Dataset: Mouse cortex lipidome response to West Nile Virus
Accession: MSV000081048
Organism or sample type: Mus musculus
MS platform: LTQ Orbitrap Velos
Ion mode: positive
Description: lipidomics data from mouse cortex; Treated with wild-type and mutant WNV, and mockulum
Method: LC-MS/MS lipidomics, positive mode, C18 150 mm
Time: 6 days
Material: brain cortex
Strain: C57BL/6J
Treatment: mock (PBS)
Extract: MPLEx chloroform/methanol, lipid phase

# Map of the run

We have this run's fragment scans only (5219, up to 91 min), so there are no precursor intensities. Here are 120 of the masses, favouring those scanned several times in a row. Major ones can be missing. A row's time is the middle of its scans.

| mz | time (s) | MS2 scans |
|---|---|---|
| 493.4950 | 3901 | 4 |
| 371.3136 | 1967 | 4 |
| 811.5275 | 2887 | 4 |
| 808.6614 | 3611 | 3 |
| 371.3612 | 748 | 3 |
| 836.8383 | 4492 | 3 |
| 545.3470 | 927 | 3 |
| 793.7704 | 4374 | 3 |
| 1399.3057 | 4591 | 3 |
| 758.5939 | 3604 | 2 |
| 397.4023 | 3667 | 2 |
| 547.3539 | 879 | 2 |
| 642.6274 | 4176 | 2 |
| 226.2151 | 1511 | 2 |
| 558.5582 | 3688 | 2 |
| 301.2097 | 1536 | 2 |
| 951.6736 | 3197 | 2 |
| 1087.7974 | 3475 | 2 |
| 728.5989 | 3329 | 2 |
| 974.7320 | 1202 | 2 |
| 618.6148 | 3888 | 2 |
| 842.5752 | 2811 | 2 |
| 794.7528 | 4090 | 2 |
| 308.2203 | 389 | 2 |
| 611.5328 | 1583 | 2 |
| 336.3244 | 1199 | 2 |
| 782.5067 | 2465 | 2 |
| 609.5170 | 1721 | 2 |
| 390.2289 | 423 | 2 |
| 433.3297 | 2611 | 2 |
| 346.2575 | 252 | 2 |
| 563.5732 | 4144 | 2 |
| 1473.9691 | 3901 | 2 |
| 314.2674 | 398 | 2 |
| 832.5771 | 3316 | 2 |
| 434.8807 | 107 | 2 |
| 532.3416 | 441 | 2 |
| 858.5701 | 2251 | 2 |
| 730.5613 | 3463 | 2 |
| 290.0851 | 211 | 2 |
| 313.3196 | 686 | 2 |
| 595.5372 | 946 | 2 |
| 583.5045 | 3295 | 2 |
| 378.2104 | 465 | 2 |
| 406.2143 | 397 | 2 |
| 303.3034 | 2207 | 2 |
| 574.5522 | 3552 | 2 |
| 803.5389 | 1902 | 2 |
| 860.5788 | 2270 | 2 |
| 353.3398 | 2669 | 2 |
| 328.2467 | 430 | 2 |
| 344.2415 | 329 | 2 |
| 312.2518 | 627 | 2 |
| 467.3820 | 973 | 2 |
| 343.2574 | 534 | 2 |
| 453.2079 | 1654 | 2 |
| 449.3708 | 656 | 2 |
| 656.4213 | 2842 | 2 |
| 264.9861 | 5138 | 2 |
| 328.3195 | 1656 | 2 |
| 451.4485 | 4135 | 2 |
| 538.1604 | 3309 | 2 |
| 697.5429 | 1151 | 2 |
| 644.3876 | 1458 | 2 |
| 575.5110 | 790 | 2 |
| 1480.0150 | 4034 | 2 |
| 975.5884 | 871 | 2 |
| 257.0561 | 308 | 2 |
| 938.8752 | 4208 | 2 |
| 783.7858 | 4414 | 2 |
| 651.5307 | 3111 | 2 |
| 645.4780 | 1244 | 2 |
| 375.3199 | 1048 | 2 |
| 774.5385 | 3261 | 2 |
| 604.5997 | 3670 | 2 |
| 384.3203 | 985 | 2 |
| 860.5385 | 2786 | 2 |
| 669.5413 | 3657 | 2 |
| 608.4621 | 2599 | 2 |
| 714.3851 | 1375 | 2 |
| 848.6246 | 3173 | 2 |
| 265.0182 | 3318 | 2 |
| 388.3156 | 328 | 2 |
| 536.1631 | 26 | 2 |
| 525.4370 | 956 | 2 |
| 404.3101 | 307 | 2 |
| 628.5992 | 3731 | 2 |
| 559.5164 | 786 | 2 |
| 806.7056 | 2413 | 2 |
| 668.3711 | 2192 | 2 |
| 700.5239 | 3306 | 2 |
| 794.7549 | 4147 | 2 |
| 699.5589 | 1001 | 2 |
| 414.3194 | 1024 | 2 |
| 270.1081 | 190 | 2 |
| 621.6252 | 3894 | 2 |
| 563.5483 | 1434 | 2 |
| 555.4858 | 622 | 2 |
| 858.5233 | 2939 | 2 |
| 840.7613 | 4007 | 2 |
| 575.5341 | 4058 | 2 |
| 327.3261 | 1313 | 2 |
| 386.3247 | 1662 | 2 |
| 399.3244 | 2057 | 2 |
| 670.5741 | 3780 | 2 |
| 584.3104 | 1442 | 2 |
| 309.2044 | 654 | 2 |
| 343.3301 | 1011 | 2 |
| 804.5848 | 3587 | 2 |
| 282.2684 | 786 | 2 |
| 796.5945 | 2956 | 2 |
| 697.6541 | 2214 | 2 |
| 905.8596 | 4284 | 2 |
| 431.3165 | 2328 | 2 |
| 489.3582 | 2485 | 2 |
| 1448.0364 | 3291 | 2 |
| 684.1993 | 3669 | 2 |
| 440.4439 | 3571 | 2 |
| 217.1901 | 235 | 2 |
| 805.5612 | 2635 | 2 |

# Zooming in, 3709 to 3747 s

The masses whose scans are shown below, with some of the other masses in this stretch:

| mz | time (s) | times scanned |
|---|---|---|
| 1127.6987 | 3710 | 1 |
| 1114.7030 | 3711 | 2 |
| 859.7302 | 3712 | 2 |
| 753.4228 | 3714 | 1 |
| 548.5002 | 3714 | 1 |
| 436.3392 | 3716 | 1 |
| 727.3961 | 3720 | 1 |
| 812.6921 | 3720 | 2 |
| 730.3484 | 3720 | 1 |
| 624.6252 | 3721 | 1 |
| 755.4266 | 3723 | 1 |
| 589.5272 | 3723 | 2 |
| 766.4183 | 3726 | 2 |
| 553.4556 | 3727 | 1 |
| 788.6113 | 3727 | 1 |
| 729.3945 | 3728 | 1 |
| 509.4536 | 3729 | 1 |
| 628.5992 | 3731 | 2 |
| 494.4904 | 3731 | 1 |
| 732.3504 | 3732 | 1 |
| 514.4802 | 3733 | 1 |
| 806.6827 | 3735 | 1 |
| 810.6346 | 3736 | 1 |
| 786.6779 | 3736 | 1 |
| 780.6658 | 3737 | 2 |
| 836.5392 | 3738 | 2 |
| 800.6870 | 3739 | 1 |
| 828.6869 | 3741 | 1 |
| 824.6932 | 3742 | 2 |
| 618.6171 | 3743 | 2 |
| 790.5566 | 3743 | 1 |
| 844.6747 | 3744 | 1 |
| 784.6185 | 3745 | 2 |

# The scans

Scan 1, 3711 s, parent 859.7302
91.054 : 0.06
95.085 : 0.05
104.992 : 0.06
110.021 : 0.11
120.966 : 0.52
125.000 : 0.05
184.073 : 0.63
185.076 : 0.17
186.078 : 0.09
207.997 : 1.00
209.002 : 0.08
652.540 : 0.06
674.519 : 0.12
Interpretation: Small ions: 95.085 C7H11+, 91.054 C7H7+.

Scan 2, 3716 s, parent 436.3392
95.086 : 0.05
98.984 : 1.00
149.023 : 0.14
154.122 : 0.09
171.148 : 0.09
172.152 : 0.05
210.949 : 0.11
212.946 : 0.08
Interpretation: Best ion formula, uncertain: C26H46NO4+. This scan alone may not settle the call. Much of the strong signal is not assigned to this ion.

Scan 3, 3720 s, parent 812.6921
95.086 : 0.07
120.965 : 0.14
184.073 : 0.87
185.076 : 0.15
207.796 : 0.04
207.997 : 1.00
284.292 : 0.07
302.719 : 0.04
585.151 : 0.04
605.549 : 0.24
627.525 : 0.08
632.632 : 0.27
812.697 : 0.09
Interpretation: Precursor loses C6H12O6 to 632.632. Small ions: 95.086 C7H11+.

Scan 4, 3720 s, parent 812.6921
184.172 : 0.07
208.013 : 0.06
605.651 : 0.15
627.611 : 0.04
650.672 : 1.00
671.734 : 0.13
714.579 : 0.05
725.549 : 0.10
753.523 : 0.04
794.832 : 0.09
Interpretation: The ion is C48H94NO8+. This scan alone may not settle the call. Confidence 0.93.
Peak formulas, by exact mass:
  650.672 C47H86+•

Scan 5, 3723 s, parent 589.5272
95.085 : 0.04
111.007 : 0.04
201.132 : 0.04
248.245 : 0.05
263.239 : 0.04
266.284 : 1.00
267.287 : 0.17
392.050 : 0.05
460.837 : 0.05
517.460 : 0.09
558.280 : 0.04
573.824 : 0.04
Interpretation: Best ion formula, uncertain: C37H69N2O3+. Another ion of the same compound would help confirm this. Confidence 0.60.
Peak formulas, by exact mass:
  95.085 C7H11+
  111.007 C5H3O3+
  266.284 C18H36N+
  517.460 C34H61O3+

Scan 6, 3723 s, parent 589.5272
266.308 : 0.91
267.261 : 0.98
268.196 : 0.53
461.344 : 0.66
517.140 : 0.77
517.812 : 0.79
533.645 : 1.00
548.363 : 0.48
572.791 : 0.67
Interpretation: Best ion formula, uncertain: C37H69N2O3+. Another ion of the same compound would help confirm this.

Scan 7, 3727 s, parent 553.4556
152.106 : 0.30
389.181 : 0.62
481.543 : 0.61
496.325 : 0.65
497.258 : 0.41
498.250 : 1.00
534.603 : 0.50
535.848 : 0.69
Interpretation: Best ion formula, uncertain: C35H62NaO3+. Another ion of the same compound would help confirm this.

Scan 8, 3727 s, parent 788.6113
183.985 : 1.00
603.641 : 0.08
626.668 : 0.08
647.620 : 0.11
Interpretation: Best ion formula, uncertain: C44H87NO8P+. This scan alone may not settle the call. Much of the strong signal is not assigned to this ion.

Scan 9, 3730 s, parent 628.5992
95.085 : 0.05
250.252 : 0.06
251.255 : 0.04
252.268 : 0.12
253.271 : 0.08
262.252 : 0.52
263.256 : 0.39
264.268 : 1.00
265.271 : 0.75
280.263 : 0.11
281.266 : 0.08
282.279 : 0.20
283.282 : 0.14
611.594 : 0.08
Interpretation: [M+H-H2O]+ of Cer 42:3;O2, C42H79NO3 (rule-based lipid annotation). Sum composition; the individual chains are not resolved.
Peak formulas, by exact mass:
  95.085 C7H11+
  250.252 C17H32N+
  252.268 C17H34N+
  262.252 C18H32N+
  264.268 C18H34N+
  280.263 C18H34NO+
  282.279 C18H36NO+

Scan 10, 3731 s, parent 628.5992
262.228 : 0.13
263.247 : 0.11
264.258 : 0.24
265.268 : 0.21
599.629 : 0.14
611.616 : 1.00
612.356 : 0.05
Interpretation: The ion is C42H78NO2+. This scan alone may not settle the call. Much of the strong signal is not assigned to this ion.

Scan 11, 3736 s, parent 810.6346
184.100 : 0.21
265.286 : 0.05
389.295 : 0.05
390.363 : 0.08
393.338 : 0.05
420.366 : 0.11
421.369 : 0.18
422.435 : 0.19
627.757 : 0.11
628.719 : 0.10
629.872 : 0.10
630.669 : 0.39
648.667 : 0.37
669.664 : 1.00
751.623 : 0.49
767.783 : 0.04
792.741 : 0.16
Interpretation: Best ion formula, uncertain: C47H89NO7P+. This scan alone may not settle the call.

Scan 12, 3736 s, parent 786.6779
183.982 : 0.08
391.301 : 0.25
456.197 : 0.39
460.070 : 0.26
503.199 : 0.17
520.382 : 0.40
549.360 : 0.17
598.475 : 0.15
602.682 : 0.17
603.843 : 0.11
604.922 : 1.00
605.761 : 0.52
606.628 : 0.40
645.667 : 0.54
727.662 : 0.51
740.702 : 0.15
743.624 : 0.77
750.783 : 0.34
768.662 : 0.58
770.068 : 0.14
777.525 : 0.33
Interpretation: Best ion formula, uncertain: C46H92NO8+.

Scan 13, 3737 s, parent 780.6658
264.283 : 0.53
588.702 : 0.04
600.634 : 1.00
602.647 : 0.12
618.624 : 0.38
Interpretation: The ion is C47H90NO7+. This scan alone may not settle the call.

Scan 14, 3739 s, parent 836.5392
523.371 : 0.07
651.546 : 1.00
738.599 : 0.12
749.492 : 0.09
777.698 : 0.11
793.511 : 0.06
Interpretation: Best ion formula, uncertain: C46H79NO10P+. Confidence 0.84. Likely class: Glycerophospholipids. This scan alone may not settle the call.
Peak formulas, by exact mass:
  651.546 C40H76O4P+

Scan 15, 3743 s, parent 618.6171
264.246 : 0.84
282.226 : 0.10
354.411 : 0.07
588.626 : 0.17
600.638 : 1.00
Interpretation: Reads as inorganic or metal-containing ion. Confidence 0.80.

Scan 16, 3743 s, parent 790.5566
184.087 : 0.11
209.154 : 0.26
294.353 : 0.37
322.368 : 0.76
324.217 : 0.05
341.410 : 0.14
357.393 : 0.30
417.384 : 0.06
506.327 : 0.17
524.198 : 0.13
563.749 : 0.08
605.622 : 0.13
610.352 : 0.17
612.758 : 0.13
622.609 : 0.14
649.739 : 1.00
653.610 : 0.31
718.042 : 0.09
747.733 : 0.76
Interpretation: Best ion formula, uncertain: C42H81NO10P+. This scan alone may not settle the call.

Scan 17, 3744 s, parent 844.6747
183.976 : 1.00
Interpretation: Best ion formula, uncertain: C48H95NO8P+. This scan alone may not settle the call. Confidence 0.79.

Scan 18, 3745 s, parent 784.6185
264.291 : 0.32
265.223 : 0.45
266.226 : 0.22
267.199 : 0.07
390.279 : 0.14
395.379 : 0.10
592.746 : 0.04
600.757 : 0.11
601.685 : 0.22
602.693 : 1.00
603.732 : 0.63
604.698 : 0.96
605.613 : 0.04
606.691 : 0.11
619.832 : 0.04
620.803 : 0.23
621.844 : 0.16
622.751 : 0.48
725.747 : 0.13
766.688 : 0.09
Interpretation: The ion is C45H87NO7P+. This scan alone may not settle the call. Much of the strong signal is not assigned to this ion.

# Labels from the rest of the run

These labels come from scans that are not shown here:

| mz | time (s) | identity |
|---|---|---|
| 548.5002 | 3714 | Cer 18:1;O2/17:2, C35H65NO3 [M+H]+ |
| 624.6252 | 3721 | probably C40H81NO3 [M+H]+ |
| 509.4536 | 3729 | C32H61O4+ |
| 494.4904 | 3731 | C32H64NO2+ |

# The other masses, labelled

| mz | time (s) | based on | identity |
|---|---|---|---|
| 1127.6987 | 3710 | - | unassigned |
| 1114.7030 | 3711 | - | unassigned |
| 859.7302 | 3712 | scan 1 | unassigned |
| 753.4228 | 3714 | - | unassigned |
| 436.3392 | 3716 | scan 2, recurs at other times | tentatively C26H46NO4+ (the spectrum may be mixed) (perhaps background, or a peak's tail) |
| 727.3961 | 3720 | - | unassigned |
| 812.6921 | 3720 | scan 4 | probably C48H94NO8+ |
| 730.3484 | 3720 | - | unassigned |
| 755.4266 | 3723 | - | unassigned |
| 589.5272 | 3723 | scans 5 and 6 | tentatively C37H69N2O3+ |
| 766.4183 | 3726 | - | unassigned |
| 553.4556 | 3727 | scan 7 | tentatively C35H62NaO3+ |
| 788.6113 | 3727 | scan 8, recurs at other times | tentatively C44H87NO8P+ (the spectrum may be mixed) (perhaps background, or a peak's tail) |
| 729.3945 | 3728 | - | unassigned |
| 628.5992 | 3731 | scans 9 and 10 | Cer 42:3;O2, C42H79NO3 [M+H-H2O]+ |
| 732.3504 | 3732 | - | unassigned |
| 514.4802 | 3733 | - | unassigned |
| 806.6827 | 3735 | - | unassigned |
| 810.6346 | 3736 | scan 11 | tentatively C47H89NO7P+ |
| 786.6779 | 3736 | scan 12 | tentatively C46H92NO8+ |
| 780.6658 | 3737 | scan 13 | probably C47H90NO7+ |
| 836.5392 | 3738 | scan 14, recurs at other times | tentatively C46H79NO10P+ (perhaps background, or a peak's tail) |
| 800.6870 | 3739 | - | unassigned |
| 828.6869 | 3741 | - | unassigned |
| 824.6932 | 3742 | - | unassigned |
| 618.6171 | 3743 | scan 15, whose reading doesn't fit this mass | unassigned |
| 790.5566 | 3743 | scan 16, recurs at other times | tentatively C42H81NO10P+ (perhaps background, or a peak's tail) |
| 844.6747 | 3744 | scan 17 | tentatively C48H95NO8P+ |
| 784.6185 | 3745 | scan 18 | probably C45H87NO7P+ (the spectrum may be mixed) |